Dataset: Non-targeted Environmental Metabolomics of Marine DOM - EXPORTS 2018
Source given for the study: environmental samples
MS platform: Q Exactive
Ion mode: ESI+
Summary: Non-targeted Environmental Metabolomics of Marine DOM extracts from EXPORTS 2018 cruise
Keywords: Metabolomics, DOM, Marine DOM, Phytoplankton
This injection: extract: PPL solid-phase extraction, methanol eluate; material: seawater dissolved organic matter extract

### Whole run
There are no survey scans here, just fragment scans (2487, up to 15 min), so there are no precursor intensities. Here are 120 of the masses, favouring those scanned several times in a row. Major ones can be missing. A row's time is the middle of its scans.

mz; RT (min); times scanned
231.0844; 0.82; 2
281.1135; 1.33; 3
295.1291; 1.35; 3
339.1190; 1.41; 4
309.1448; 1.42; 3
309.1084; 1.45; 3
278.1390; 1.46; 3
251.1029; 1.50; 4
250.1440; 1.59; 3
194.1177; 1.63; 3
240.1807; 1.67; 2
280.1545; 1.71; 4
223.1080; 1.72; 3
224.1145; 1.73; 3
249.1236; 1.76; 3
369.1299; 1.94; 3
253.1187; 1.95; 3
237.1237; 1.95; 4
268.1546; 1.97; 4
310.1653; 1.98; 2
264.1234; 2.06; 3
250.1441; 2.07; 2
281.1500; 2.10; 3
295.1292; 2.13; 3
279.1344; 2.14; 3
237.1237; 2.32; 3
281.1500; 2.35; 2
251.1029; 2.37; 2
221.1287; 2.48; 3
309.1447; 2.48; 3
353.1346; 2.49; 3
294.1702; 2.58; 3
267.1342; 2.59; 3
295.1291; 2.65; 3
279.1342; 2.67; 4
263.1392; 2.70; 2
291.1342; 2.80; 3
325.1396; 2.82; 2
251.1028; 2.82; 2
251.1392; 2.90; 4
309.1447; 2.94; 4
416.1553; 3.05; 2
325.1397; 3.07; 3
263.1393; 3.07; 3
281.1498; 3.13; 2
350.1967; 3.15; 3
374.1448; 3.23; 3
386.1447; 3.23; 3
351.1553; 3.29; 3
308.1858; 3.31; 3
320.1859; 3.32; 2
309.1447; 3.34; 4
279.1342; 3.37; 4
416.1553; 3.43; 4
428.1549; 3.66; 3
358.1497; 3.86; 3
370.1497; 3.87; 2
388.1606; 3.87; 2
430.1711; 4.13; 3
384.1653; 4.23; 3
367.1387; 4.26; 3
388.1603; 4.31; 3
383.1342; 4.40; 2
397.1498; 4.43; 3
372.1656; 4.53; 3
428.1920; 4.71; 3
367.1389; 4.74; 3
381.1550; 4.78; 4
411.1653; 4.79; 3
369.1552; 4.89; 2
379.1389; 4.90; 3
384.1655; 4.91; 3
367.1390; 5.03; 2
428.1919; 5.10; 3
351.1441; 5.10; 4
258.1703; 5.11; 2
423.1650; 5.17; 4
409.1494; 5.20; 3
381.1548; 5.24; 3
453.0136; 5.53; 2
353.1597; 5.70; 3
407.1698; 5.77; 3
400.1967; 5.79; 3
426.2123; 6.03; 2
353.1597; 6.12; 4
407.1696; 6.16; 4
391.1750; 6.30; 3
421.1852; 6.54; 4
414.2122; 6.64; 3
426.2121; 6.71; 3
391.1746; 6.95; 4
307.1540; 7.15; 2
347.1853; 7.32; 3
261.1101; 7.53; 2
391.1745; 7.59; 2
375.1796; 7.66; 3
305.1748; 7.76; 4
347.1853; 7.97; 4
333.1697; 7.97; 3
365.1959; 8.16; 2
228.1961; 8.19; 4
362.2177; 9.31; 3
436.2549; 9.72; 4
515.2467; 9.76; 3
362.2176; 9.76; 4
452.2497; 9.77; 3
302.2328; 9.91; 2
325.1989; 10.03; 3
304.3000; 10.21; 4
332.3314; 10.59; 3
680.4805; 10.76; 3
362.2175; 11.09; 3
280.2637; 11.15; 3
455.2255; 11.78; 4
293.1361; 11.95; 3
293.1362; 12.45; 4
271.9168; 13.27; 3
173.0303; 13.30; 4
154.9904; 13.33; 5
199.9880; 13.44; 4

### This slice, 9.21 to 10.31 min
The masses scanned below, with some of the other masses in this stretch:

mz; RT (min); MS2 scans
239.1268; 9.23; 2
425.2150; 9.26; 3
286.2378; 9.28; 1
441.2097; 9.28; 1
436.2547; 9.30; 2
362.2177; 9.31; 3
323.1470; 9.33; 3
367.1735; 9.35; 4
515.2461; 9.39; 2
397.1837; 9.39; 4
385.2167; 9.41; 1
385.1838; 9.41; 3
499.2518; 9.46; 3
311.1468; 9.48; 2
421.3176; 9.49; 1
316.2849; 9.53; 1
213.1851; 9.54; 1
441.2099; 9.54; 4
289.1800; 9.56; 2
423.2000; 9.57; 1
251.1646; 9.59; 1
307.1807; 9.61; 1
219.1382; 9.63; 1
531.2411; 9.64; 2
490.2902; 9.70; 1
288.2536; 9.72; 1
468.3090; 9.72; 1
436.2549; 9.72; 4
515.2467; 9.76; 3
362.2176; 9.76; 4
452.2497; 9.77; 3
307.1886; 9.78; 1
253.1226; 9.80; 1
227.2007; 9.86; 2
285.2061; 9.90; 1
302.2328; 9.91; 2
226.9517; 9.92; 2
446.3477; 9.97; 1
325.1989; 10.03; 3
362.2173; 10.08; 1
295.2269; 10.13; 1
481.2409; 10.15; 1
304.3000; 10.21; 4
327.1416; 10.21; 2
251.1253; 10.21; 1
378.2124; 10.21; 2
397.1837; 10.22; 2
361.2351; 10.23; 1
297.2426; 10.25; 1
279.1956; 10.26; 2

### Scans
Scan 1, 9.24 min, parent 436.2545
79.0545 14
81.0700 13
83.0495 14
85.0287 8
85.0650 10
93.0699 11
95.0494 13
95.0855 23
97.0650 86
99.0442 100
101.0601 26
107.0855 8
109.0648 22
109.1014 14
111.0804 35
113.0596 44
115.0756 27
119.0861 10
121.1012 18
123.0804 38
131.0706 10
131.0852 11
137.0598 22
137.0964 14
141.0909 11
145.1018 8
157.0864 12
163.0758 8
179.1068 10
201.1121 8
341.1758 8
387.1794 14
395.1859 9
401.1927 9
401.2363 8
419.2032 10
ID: Likely formula C20H34O9 ([M+NH4]+, ion C20H38NO9+).
Peaks:
  m/z 201.1121 C10H17O4+
  m/z 179.1068 C11H15O2+
  m/z 163.0758 C10H11O2+
  m/z 157.0864 C8H13O3+
  m/z 145.1018 C11H13+
  m/z 141.0909 C8H13O2+
  m/z 137.0964 C9H13O+
  m/z 137.0598 C8H9O2+
  m/z 131.0852 C10H11+
  m/z 131.0706 C6H11O3+
  m/z 121.1012 C9H13+
  m/z 119.0861 C9H11+
  m/z 115.0756 C6H11O2+
  m/z 113.0596 C6H9O2+
  m/z 111.0804 C7H11O+
  m/z 109.1014 C8H13+
  m/z 109.0648 C7H9O+
  m/z 107.0855 C8H11+
  m/z 101.0601 C5H9O2+
  m/z 99.0442 C5H7O2+
  m/z 97.0650 C6H9O+
  m/z 95.0855 C7H11+
  m/z 95.0494 C6H7O+
  m/z 93.0699 C7H9+
  m/z 85.0650 C5H9O+
  m/z 85.0287 C4H5O2+
  m/z 83.0495 C5H7O+
  m/z 81.0700 C6H9+
  m/z 79.0545 C6H7+

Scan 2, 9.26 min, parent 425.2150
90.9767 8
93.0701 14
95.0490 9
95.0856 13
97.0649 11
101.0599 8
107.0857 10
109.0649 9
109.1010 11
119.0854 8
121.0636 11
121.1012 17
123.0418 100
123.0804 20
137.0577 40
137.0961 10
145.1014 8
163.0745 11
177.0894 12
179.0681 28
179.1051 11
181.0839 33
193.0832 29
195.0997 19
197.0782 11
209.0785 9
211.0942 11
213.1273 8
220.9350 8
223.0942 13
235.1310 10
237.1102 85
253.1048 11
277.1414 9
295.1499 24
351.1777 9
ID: Likely formula C20H34O8 ([M+Na]+, ion C20H34NaO8+).
Peaks:
  m/z 351.1777 C17H28NaO6+ (C3H6O2 lost)
  m/z 277.1414 C14H22NaO4+ (C6H12O4 lost)
  m/z 253.1048 C11H18NaO5+ (C9H16O3 lost)
  m/z 237.1102 C11H18NaO4+ (C9H16O4 lost)
  m/z 235.1310 C12H20NaO3+ (C8H14O5 lost)
  m/z 223.0942 C10H16NaO4+
  m/z 213.1273 C15H17O+
  m/z 211.0942 C9H16NaO4+
  m/z 209.0785 C9H14NaO4+
  m/z 197.0782 C8H14NaO4+
  m/z 195.0997 C9H16NaO3+
  m/z 193.0832 C9H14NaO3+
  m/z 181.0839 C8H14NaO3+
  m/z 179.1051 C9H16NaO2+
  m/z 179.0681 C8H12NaO3+
  m/z 177.0894 C9H14NaO2+
  m/z 163.0745 C10H11O2+
  m/z 145.1014 C11H13+
  m/z 137.0961 C9H13O+
  m/z 137.0577 C6H10NaO2+
  m/z 123.0418 C5H8NaO2+
  m/z 121.1012 C9H13+
  m/z 119.0854 C9H11+
  m/z 109.1010 C8H13+
  m/z 109.0649 C7H9O+
  m/z 107.0857 C8H11+
  m/z 101.0599 C5H9O2+
  m/z 97.0649 C6H9O+
  m/z 95.0856 C7H11+
  m/z 95.0490 C6H7O+
  m/z 93.0701 C7H9+

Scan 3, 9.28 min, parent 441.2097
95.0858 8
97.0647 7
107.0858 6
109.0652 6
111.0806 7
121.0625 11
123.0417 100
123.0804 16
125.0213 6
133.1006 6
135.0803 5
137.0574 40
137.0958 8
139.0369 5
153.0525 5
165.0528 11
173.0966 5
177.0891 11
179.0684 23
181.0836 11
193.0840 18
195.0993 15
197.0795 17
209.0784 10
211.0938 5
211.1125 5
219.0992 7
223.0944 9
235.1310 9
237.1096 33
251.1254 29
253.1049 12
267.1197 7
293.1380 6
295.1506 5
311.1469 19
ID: Likely formula C20H34O9 ([M+Na]+, ion C20H34NaO9+).
Peaks:
  m/z 311.1469 C14H24NaO6+ (C6H10O3 lost)
  m/z 267.1197 C12H20NaO5+ (C8H14O4 lost)
  m/z 253.1049 C11H18NaO5+ (C9H16O4 lost)
  m/z 251.1254 C12H20NaO4+ (C8H14O5 lost)
  m/z 237.1096 C11H18NaO4+
  m/z 235.1310 C12H20NaO3+
  m/z 223.0944 C10H16NaO4+
  m/z 219.0992 C11H16NaO3+
  m/z 211.1125 C15H15O+
  m/z 211.0938 C9H16NaO4+
  m/z 209.0784 C9H14NaO4+
  m/z 197.0795 C8H14NaO4+
  m/z 195.0993 C9H16NaO3+
  m/z 193.0840 C9H14NaO3+
  m/z 181.0836 C8H14NaO3+
  m/z 179.0684 C8H12NaO3+
  m/z 177.0891 C9H14NaO2+
  m/z 173.0966 C12H13O+
  m/z 165.0528 C7H10NaO3+
  m/z 153.0525 C6H10NaO3+
  m/z 139.0369 C5H8NaO3+
  m/z 137.0958 C9H13O+
  m/z 137.0574 C6H10NaO2+
  m/z 135.0803 C9H11O+
  m/z 133.1006 C10H13+
  m/z 125.0213 C4H6NaO3+
  m/z 123.0417 C5H8NaO2+
  m/z 121.0625 C6H10NaO+
  m/z 111.0806 C7H11O+
  m/z 109.0652 C7H9O+
  m/z 107.0858 C8H11+
  m/z 97.0647 C6H9O+
  m/z 95.0858 C7H11+

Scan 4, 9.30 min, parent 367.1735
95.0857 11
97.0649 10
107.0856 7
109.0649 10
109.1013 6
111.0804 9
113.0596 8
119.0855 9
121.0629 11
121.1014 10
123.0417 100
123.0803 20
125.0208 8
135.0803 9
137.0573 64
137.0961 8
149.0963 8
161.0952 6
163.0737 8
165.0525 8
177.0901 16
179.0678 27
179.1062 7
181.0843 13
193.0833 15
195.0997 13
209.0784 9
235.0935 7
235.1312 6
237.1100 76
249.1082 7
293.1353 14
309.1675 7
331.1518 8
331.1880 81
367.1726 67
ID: Best ion formula, uncertain: C17H28NaO7+.
Peaks:
  m/z 367.1726 precursor
  m/z 309.1675 C15H26NaO5+ (C2H2O2 lost)
  m/z 293.1353 C14H22NaO5+ (C3H6O2 lost)
  m/z 237.1100 C11H18NaO4+ (C6H10O3 lost)
  m/z 235.1312 C12H20NaO3+ (C5H8O4 lost)
  m/z 235.0935 C11H16NaO4+ (C6H12O3 lost)
  m/z 209.0784 C9H14NaO4+ (C8H14O3 lost)
  m/z 195.0997 C9H16NaO3+ (C8H12O4 lost)
  m/z 193.0833 C9H14NaO3+ (C8H14O4 lost)
  m/z 181.0843 C8H14NaO3+ (C9H14O4 lost)
  m/z 179.1062 C11H15O2+ (C6H13NaO5 lost)
  m/z 179.0678 C8H12NaO3+ (C9H16O4 lost)
  m/z 165.0525 C7H10NaO3+
  m/z 163.0737 C8H12NaO2+
  m/z 149.0963 C10H13O+
  m/z 137.0961 C9H13O+
  m/z 137.0573 C6H10NaO2+
  m/z 135.0803 C9H11O+
  m/z 125.0208 C4H6NaO3+
  m/z 123.0417 C5H8NaO2+
  m/z 121.1014 C9H13+
  m/z 121.0629 C6H10NaO+
  m/z 119.0855 C9H11+
  m/z 113.0596 C6H9O2+
  m/z 111.0804 C7H11O+
  m/z 109.1013 C8H13+
  m/z 109.0649 C7H9O+
  m/z 107.0856 C8H11+
  m/z 97.0649 C6H9O+
  m/z 95.0857 C7H11+

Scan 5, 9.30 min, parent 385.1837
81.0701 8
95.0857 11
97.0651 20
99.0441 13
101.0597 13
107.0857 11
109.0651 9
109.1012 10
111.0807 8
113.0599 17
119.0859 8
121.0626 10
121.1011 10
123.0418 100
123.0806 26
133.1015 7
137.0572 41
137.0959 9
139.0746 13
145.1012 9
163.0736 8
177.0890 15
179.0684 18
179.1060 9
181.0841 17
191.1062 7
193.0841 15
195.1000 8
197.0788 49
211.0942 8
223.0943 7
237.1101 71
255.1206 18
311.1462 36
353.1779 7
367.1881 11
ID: Best ion formula, uncertain: C17H30NaO8+.
Peaks:
  m/z 311.1462 C14H24NaO6+ (C3H6O2 lost)
  m/z 255.1206 C11H20NaO5+ (C6H10O3 lost)
  m/z 237.1101 C11H18NaO4+ (C6H12O4 lost)
  m/z 223.0943 C10H16NaO4+ (C7H14O4 lost)
  m/z 211.0942 C9H16NaO4+ (C8H14O4 lost)
  m/z 197.0788 C8H14NaO4+ (C9H16O4 lost)
  m/z 195.1000 C9H16NaO3+ (C8H14O5 lost)
  m/z 193.0841 C9H14NaO3+ (C8H16O5 lost)
  m/z 191.1062 C12H15O2+
  m/z 181.0841 C8H14NaO3+
  m/z 179.1060 C11H15O2+
  m/z 179.0684 C8H12NaO3+
  m/z 177.0890 C9H14NaO2+
  m/z 163.0736 C8H12NaO2+
  m/z 145.1012 C11H13+
  m/z 139.0746 C8H11O2+
  m/z 137.0959 C9H13O+
  m/z 137.0572 C6H10NaO2+
  m/z 133.1015 C10H13+
  m/z 123.0418 C5H8NaO2+
  m/z 121.1011 C9H13+
  m/z 121.0626 C6H10NaO+
  m/z 119.0859 C9H11+
  m/z 113.0599 C6H9O2+
  m/z 111.0807 C7H11O+
  m/z 109.1012 C8H13+
  m/z 109.0651 C7H9O+
  m/z 107.0857 C8H11+
  m/z 101.0597 C5H9O2+
  m/z 99.0441 C5H7O2+
  m/z 97.0651 C6H9O+
  m/z 95.0857 C7H11+
  m/z 81.0701 C6H9+

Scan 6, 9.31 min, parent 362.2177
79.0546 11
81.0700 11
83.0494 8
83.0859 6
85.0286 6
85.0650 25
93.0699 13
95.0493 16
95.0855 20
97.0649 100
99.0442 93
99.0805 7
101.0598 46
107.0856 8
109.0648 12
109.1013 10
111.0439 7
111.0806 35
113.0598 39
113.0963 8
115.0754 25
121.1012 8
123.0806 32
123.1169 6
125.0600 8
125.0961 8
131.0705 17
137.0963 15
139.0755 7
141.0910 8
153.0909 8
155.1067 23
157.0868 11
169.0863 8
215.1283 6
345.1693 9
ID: Likely formula C17H28O7 ([M+NH4]+, ion C17H32NO7+).
Peaks:
  m/z 215.1283 C11H19O4+ (C6H13NO3 lost)
  m/z 169.0863 C9H13O3+ (C8H19NO4 lost)
  m/z 157.0868 C8H13O3+
  m/z 155.1067 C9H15O2+
  m/z 153.0909 C9H13O2+
  m/z 141.0910 C8H13O2+
  m/z 139.0755 C8H11O2+
  m/z 137.0963 C9H13O+
  m/z 131.0705 C6H11O3+
  m/z 125.0961 C8H13O+
  m/z 125.0600 C7H9O2+
  m/z 123.1169 C9H15+
  m/z 121.1012 C9H13+
  m/z 115.0754 C6H11O2+
  m/z 113.0963 C7H13O+
  m/z 113.0598 C6H9O2+
  m/z 111.0806 C7H11O+
  m/z 111.0439 C6H7O2+
  m/z 109.1013 C8H13+
  m/z 109.0648 C7H9O+
  m/z 107.0856 C8H11+
  m/z 101.0598 C5H9O2+
  m/z 99.0805 C6H11O+
  m/z 99.0442 C5H7O2+
  m/z 97.0649 C6H9O+
  m/z 95.0855 C7H11+
  m/z 95.0493 C6H7O+
  m/z 93.0699 C7H9+
  m/z 85.0650 C5H9O+
  m/z 85.0286 C4H5O2+
  m/z 83.0859 C6H11+
  m/z 83.0494 C5H7O+
  m/z 81.0700 C6H9+
  m/z 79.0546 C6H7+

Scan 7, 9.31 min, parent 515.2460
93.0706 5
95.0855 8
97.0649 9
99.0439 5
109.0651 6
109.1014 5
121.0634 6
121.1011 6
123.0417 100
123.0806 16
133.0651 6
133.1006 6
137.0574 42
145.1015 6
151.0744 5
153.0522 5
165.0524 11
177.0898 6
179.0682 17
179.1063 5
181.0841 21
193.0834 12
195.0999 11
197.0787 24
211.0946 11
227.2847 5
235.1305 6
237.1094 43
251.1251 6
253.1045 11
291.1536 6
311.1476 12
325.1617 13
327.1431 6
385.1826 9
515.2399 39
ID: Likely formula C23H40O11 ([M+Na]+, ion C23H40NaO11+).
Peaks:
  m/z 385.1826 C17H30NaO8+ (C6H10O3 lost)
  m/z 327.1431 C16H23O7+
  m/z 325.1617 C15H26NaO6+ (C8H14O5 lost)
  m/z 311.1476 C14H24NaO6+
  m/z 253.1045 C11H18NaO5+
  m/z 251.1251 C12H20NaO4+
  m/z 237.1094 C11H18NaO4+
  m/z 235.1305 C12H20NaO3+
  m/z 211.0946 C9H16NaO4+
  m/z 197.0787 C8H14NaO4+
  m/z 195.0999 C9H16NaO3+
  m/z 193.0834 C9H14NaO3+
  m/z 181.0841 C8H14NaO3+
  m/z 179.1063 C11H15O2+
  m/z 179.0682 C8H12NaO3+
  m/z 165.0524 C7H10NaO3+
  m/z 153.0522 C6H10NaO3+
  m/z 145.1015 C11H13+
  m/z 137.0574 C6H10NaO2+
  m/z 133.1006 C10H13+
  m/z 133.0651 C9H9O+
  m/z 123.0417 C5H8NaO2+
  m/z 121.1011 C9H13+
  m/z 121.0634 C6H10NaO+
  m/z 109.1014 C8H13+
  m/z 109.0651 C7H9O+
  m/z 99.0439 C5H7O2+
  m/z 97.0649 C6H9O+
  m/z 95.0855 C7H11+
  m/z 93.0706 C7H9+

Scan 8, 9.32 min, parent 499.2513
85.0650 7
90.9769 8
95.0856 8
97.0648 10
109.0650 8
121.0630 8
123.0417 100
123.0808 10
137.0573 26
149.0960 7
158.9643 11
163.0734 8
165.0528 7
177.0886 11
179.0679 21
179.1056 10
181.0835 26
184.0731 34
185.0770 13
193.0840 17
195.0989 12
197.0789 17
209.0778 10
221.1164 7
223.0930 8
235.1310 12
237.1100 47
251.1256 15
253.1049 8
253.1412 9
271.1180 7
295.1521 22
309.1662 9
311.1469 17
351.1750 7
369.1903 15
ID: Small ions: 149.0960 C10H13O+, 109.0650 C7H9O+, 97.0648 C6H9O+, 95.0856 C7H11+, 85.0650 C5H9O+. No confident formula. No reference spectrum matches.

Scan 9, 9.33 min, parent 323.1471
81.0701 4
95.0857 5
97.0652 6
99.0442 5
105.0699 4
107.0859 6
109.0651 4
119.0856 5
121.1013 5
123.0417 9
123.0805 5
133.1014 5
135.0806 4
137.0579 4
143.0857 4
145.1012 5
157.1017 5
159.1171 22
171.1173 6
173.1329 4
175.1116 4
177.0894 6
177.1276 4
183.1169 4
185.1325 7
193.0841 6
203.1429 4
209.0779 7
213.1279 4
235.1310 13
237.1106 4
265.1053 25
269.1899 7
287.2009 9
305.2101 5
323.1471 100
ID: Best ion formula, uncertain: C15H24NaO6+.
Peaks:
  m/z 323.1471 precursor
  m/z 265.1053 C12H18NaO5+ (C3H6O lost)
  m/z 237.1106 C11H18NaO4+ (C4H6O2 lost)
  m/z 235.1310 C12H20NaO3+ (C3H4O3 lost)
  m/z 209.0779 C9H14NaO4+ (C6H10O2 lost)
  m/z 203.1429 C14H19O+
  m/z 193.0841 C9H14NaO3+ (C6H10O3 lost)
  m/z 185.1325 C14H17+
  m/z 183.1169 C14H15+
  m/z 177.1276 C12H17O+ (C3H7NaO5 lost)
  m/z 177.0894 C9H14NaO2+ (C6H10O4 lost)
  m/z 175.1116 C12H15O+
  m/z 173.1329 C13H17+
  m/z 171.1173 C13H15+
  m/z 159.1171 C12H15+
  m/z 157.1017 C12H13+
  m/z 145.1012 C11H13+
  m/z 143.0857 C11H11+
  m/z 137.0579 C6H10NaO2+ (C9H14O4 lost)
  m/z 135.0806 C9H11O+ (C6H13NaO5 lost)
  m/z 133.1014 C10H13+ (C5H11NaO6 lost)
  m/z 123.0417 C5H8NaO2+
  m/z 121.1013 C9H13+
  m/z 119.0856 C9H11+
  m/z 109.0651 C7H9O+
  m/z 107.0859 C8H11+
  m/z 105.0699 C8H9+
  m/z 99.0442 C5H7O2+
  m/z 97.0652 C6H9O+
  m/z 95.0857 C7H11+
  m/z 81.0701 C6H9+

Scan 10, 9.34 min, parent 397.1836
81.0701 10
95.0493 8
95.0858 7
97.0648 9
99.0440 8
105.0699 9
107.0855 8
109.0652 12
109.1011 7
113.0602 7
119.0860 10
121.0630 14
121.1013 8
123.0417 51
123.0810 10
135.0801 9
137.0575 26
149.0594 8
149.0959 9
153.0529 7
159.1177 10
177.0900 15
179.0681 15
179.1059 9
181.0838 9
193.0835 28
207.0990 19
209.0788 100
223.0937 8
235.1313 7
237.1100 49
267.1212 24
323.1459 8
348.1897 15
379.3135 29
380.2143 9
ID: Small ions: 149.0959 C10H13O+, 135.0801 C9H11O+, 121.1013 C9H13+, 119.0860 C9H11+, 113.0602 C6H9O2+, 109.1011 C8H13+, 109.0652 C7H9O+, 107.0855 C8H11+, 105.0699 C8H9+, 99.0440 C5H7O2+, 97.0648 C6H9O+, 95.0858 C7H11+, 95.0493 C6H7O+, 81.0701 C6H9+. Formula candidates: C18H30NaO8+ 0.26. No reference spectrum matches.

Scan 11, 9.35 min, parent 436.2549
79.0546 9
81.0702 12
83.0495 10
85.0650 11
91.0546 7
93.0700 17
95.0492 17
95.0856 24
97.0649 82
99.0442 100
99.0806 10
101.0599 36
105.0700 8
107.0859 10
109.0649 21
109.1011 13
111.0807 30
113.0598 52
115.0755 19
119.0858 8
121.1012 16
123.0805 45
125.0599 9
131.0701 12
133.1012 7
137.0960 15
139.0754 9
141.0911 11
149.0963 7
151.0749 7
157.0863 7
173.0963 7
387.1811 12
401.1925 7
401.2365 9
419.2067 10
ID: Likely formula C20H34O9 ([M+NH4]+, ion C20H38NO9+).
Peaks:
  m/z 173.0963 C12H13O+
  m/z 157.0863 C8H13O3+
  m/z 151.0749 C9H11O2+
  m/z 149.0963 C10H13O+
  m/z 141.0911 C8H13O2+
  m/z 139.0754 C8H11O2+
  m/z 137.0960 C9H13O+
  m/z 133.1012 C10H13+
  m/z 131.0701 C6H11O3+
  m/z 125.0599 C7H9O2+
  m/z 121.1012 C9H13+
  m/z 119.0858 C9H11+
  m/z 115.0755 C6H11O2+
  m/z 113.0598 C6H9O2+
  m/z 111.0807 C7H11O+
  m/z 109.1011 C8H13+
  m/z 109.0649 C7H9O+
  m/z 107.0859 C8H11+
  m/z 105.0700 C8H9+
  m/z 101.0599 C5H9O2+
  m/z 99.0806 C6H11O+
  m/z 99.0442 C5H7O2+
  m/z 97.0649 C6H9O+
  m/z 95.0856 C7H11+
  m/z 95.0492 C6H7O+
  m/z 93.0700 C7H9+
  m/z 91.0546 C7H7+
  m/z 85.0650 C5H9O+
  m/z 83.0495 C5H7O+
  m/z 81.0702 C6H9+
  m/z 79.0546 C6H7+

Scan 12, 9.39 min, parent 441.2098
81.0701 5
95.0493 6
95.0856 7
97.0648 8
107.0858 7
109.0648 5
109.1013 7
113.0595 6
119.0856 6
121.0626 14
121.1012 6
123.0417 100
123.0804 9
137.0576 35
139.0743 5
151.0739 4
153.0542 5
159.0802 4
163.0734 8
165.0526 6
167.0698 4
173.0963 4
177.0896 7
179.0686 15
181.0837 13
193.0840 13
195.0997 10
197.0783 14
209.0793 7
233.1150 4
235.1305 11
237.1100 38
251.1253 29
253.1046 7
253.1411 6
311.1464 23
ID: Likely formula C20H34O9 ([M+Na]+, ion C20H34NaO9+).
Peaks:
  m/z 311.1464 C14H24NaO6+ (C6H10O3 lost)
  m/z 253.1411 C12H22NaO4+ (C8H12O5 lost)
  m/z 253.1046 C11H18NaO5+ (C9H16O4 lost)
  m/z 251.1253 C12H20NaO4+ (C8H14O5 lost)
  m/z 237.1100 C11H18NaO4+
  m/z 235.1305 C12H20NaO3+
  m/z 233.1150 C12H18NaO3+
  m/z 209.0793 C9H14NaO4+
  m/z 197.0783 C8H14NaO4+
  m/z 195.0997 C9H16NaO3+
  m/z 193.0840 C9H14NaO3+
  m/z 181.0837 C8H14NaO3+
  m/z 179.0686 C8H12NaO3+
  m/z 177.0896 C9H14NaO2+
  m/z 173.0963 C12H13O+
  m/z 167.0698 C9H11O3+
  m/z 165.0526 C7H10NaO3+
  m/z 163.0734 C8H12NaO2+
  m/z 159.0802 C11H11O+
  m/z 153.0542 C8H9O3+
  m/z 151.0739 C7H12NaO2+
  m/z 137.0576 C6H10NaO2+
  m/z 123.0417 C5H8NaO2+
  m/z 121.1012 C9H13+
  m/z 121.0626 C6H10NaO+
  m/z 119.0856 C9H11+
  m/z 113.0595 C6H9O2+
  m/z 109.1013 C8H13+
  m/z 109.0648 C7H9O+
  m/z 107.0858 C8H11+
  m/z 97.0648 C6H9O+
  m/z 95.0856 C7H11+
  m/z 95.0493 C6H7O+
  m/z 81.0701 C6H9+

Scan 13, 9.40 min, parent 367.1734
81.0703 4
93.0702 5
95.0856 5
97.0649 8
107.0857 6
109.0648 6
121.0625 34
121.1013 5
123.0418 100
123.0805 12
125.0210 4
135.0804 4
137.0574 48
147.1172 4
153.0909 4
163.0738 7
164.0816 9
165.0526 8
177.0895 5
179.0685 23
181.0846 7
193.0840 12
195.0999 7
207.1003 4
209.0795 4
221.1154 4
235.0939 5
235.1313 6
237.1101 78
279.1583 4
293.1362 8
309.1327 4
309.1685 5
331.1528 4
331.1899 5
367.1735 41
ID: Likely formula C17H28O7 ([M+Na]+, ion C17H28NaO7+).
Peaks:
  m/z 367.1735 precursor
  m/z 309.1685 C15H26NaO5+ (C2H2O2 lost)
  m/z 293.1362 C14H22NaO5+ (C3H6O2 lost)
  m/z 237.1101 C11H18NaO4+ (C6H10O3 lost)
  m/z 235.1313 C12H20NaO3+ (C5H8O4 lost)
  m/z 235.0939 C11H16NaO4+ (C6H12O3 lost)
  m/z 209.0795 C9H14NaO4+ (C8H14O3 lost)
  m/z 207.1003 C10H16NaO3+ (C7H12O4 lost)
  m/z 195.0999 C9H16NaO3+ (C8H12O4 lost)
  m/z 193.0840 C9H14NaO3+ (C8H14O4 lost)
  m/z 181.0846 C8H14NaO3+ (C9H14O4 lost)
  m/z 179.0685 C8H12NaO3+ (C9H16O4 lost)
  m/z 177.0895 C9H14NaO2+ (C8H14O5 lost)
  m/z 165.0526 C7H10NaO3+
  m/z 163.0738 C8H12NaO2+
  m/z 153.0909 C9H13O2+
  m/z 137.0574 C6H10NaO2+
  m/z 135.0804 C9H11O+
  m/z 123.0418 C5H8NaO2+
  m/z 121.1013 C9H13+
  m/z 121.0625 C6H10NaO+
  m/z 109.0648 C7H9O+
  m/z 107.0857 C8H11+
  m/z 97.0649 C6H9O+
  m/z 95.0856 C7H11+
  m/z 93.0702 C7H9+
  m/z 81.0703 C6H9+

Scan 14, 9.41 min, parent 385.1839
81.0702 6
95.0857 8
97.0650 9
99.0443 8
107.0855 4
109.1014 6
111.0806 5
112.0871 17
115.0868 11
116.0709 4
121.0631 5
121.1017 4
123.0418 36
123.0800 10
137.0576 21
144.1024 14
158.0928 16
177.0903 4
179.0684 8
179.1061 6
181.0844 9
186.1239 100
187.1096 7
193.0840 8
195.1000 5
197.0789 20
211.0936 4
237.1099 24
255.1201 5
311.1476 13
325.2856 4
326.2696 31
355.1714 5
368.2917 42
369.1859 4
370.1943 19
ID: Best ion formula, uncertain: C17H30NaO8+. Another ion of the same compound would help confirm this.

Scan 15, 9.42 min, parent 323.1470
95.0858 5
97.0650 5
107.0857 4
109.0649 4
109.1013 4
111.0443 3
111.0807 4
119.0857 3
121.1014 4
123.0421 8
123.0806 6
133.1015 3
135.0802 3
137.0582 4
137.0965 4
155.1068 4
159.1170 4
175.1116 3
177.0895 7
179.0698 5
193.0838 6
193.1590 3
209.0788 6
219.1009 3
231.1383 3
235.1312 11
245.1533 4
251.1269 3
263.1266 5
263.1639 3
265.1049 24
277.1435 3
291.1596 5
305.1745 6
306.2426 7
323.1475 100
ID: Best ion formula, uncertain: C15H24NaO6+.
Peaks:
  m/z 323.1475 precursor
  m/z 265.1049 C12H18NaO5+ (C3H6O lost)
  m/z 263.1266 C13H20NaO4+ (C2H4O2 lost)
  m/z 235.1312 C12H20NaO3+ (C3H4O3 lost)
  m/z 231.1383 C15H19O2+
  m/z 219.1009 C13H15O3+
  m/z 209.0788 C9H14NaO4+ (C6H10O2 lost)
  m/z 193.1590 C13H21O+ (C2H3NaO5 lost)
  m/z 193.0838 C9H14NaO3+ (C6H10O3 lost)
  m/z 179.0698 C10H11O3+
  m/z 177.0895 C9H14NaO2+ (C6H10O4 lost)
  m/z 175.1116 C12H15O+
  m/z 159.1170 C12H15+
  m/z 155.1068 C9H15O2+ (C6H9NaO4 lost)
  m/z 137.0965 C9H13O+ (C6H11NaO5 lost)
  m/z 137.0582 C6H10NaO2+ (C9H14O4 lost)
  m/z 135.0802 C9H11O+ (C6H13NaO5 lost)
  m/z 133.1015 C10H13+ (C5H11NaO6 lost)
  m/z 123.0421 C5H8NaO2+
  m/z 121.1014 C9H13+
  m/z 119.0857 C9H11+
  m/z 111.0807 C7H11O+
  m/z 111.0443 C6H7O2+
  m/z 109.1013 C8H13+
  m/z 109.0649 C7H9O+
  m/z 107.0857 C8H11+
  m/z 97.0650 C6H9O+
  m/z 95.0858 C7H11+

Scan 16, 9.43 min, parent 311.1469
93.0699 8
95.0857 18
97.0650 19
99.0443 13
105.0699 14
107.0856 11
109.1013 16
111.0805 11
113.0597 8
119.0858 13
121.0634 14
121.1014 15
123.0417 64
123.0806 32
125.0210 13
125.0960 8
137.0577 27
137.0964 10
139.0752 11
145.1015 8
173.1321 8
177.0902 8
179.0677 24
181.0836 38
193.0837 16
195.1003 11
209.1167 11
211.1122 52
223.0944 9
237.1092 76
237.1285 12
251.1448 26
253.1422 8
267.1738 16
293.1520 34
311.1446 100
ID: Small ions: 173.1321 C13H17+, 145.1015 C11H13+, 137.0964 C9H13O+, 125.0960 C8H13O+, 121.1014 C9H13+, 119.0858 C9H11+, 113.0597 C6H9O2+, 111.0805 C7H11O+, 109.1013 C8H13+, 107.0856 C8H11+, 105.0699 C8H9+, 99.0443 C5H7O2+, 97.0650 C6H9O+, 95.0857 C7H11+, 93.0699 C7H9+. No confident formula. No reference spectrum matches.

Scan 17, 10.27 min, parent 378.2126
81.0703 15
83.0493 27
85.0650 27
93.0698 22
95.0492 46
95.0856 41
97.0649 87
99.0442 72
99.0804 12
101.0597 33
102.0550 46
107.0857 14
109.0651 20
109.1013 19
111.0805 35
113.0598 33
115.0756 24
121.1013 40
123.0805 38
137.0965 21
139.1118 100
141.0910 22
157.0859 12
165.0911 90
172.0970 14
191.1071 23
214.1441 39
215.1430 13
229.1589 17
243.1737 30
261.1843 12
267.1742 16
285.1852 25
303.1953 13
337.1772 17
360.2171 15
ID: Best ion formula, uncertain: C17H32NO8+. This scan alone may not settle the call.
Peaks:
  m/z 229.1589 C16H21O+
  m/z 215.1430 C15H19O+
  m/z 214.1441 C11H20NO3+ (C6H12O5 lost)
  m/z 191.1071 C12H15O2+
  m/z 172.0970 C8H14NO3+
  m/z 165.0911 C10H13O2+
  m/z 157.0859 C8H13O3+
  m/z 141.0910 C8H13O2+
  m/z 139.1118 C9H15O+
  m/z 137.0965 C9H13O+
  m/z 121.1013 C9H13+
  m/z 115.0756 C6H11O2+
  m/z 113.0598 C6H9O2+
  m/z 111.0805 C7H11O+
  m/z 109.1013 C8H13+
  m/z 109.0651 C7H9O+
  m/z 107.0857 C8H11+
  m/z 101.0597 C5H9O2+
  m/z 99.0804 C6H11O+
  m/z 99.0442 C5H7O2+
  m/z 97.0649 C6H9O+
  m/z 95.0856 C7H11+
  m/z 95.0492 C6H7O+
  m/z 93.0698 C7H9+
  m/z 85.0650 C5H9O+
  m/z 83.0493 C5H7O+
  m/z 81.0703 C6H9+

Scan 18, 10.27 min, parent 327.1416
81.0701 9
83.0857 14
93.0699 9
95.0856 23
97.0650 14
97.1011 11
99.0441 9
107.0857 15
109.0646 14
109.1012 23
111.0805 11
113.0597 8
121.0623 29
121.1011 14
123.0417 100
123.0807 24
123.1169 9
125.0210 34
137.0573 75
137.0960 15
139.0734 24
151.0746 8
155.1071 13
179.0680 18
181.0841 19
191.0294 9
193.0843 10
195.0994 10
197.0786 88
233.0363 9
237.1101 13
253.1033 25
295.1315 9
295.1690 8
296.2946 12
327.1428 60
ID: Likely formula C14H24O7 ([M+Na]+, ion C14H24NaO7+). This scan alone may not settle the call.
Peaks:
  m/z 327.1428 precursor
  m/z 237.1101 C11H18NaO4+ (C3H6O3 lost)
  m/z 197.0786 C8H14NaO4+ (C6H10O3 lost)
  m/z 195.0994 C9H16NaO3+ (C5H8O4 lost)
  m/z 193.0843 C9H14NaO3+ (C5H10O4 lost)
  m/z 181.0841 C8H14NaO3+ (C6H10O4 lost)
  m/z 179.0680 C8H12NaO3+ (C6H12O4 lost)
  m/z 155.1071 C9H15O2+ (C5H9NaO5 lost)
  m/z 151.0746 C9H11O2+
  m/z 139.0734 C6H12NaO2+ (C8H12O5 lost)
  m/z 137.0960 C9H13O+ (C5H11NaO6 lost)
  m/z 137.0573 C6H10NaO2+ (C8H14O5 lost)
  m/z 125.0210 C4H6NaO3+
  m/z 123.1169 C9H15+
  m/z 123.0417 C5H8NaO2+
  m/z 121.1011 C9H13+
  m/z 121.0623 C6H10NaO+
  m/z 113.0597 C6H9O2+
  m/z 111.0805 C7H11O+
  m/z 109.1012 C8H13+
  m/z 109.0646 C7H9O+
  m/z 107.0857 C8H11+
  m/z 99.0441 C5H7O2+
  m/z 97.1011 C7H13+
  m/z 97.0650 C6H9O+
  m/z 95.0856 C7H11+
  m/z 93.0699 C7H9+
  m/z 83.0857 C6H11+
  m/z 81.0701 C6H9+

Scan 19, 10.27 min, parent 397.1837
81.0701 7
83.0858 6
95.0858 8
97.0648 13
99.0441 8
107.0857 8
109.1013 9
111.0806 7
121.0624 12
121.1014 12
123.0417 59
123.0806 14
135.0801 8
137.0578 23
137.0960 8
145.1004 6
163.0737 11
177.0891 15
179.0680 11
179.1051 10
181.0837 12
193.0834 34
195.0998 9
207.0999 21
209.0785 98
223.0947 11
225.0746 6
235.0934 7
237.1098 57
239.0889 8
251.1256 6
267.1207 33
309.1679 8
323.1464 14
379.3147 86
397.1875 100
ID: Small ions: 137.0960 C9H13O+, 135.0801 C9H11O+, 121.1014 C9H13+, 111.0806 C7H11O+, 109.1013 C8H13+, 107.0857 C8H11+, 99.0441 C5H7O2+, 97.0648 C6H9O+, 95.0858 C7H11+, 83.0858 C6H11+, 81.0701 C6H9+. No confident formula. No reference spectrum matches.

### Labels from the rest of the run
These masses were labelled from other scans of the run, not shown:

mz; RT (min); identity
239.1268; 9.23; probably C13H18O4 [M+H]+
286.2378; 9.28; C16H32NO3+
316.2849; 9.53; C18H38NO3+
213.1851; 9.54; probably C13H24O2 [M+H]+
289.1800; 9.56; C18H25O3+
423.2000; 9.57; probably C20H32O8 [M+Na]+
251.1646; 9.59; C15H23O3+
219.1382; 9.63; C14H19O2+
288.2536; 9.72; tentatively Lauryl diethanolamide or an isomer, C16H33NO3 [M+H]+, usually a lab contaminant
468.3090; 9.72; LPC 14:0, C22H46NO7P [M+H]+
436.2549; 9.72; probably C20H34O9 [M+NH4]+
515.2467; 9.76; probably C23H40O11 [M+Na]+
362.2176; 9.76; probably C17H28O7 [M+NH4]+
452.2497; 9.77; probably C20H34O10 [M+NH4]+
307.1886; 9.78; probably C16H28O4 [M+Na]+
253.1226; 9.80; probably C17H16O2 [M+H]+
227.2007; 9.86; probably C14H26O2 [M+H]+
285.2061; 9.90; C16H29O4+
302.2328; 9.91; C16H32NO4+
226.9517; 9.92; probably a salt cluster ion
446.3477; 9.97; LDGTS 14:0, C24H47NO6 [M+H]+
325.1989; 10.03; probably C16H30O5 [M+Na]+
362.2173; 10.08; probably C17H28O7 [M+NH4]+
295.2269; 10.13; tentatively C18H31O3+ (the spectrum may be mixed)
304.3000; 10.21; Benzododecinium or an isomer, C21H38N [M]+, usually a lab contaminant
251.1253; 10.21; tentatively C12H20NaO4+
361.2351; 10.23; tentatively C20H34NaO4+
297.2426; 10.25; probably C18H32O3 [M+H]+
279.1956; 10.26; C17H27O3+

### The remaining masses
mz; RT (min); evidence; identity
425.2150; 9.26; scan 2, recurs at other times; probably C20H34O8 [M+Na]+ (perhaps background, or a peak's tail)
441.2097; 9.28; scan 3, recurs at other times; probably C20H34O9 [M+Na]+ (perhaps background, or a peak's tail)
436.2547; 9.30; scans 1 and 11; probably C20H34O9 [M+NH4]+
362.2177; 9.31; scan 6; probably C17H28O7 [M+NH4]+
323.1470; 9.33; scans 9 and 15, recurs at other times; tentatively C15H24NaO6+ (perhaps background, or a peak's tail)
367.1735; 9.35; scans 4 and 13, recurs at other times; probably C17H28O7 [M+Na]+ (perhaps background, or a peak's tail)
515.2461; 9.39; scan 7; probably C23H40O11 [M+Na]+
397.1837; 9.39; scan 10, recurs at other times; unlabelled (perhaps background, or a peak's tail)
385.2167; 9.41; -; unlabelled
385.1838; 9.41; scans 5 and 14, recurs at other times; tentatively C17H30NaO8+ (perhaps background, or a peak's tail)
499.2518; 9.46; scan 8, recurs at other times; unlabelled (perhaps background, or a peak's tail)
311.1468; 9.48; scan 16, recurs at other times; unlabelled (perhaps background, or a peak's tail)
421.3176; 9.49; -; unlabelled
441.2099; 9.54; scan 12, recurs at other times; probably C20H34O9 [M+Na]+ (perhaps background, or a peak's tail)
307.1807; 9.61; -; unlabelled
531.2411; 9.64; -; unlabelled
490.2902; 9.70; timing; probably [M+Na]+ of the molecule that gives 468.3090 (LPC 14:0)
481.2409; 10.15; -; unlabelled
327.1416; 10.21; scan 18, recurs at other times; probably C14H24O7 [M+Na]+ (perhaps background, or a peak's tail)
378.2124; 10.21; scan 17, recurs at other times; tentatively C17H32NO8+ (perhaps background, or a peak's tail)
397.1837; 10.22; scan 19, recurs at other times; unlabelled (perhaps background, or a peak's tail)

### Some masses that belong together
- At 9.72 min, 2 masses probably come from one molecule, LPC 14:0 (C22H46NO7P): 468.3090 [M+H]+ and 490.2902 [M+Na]+.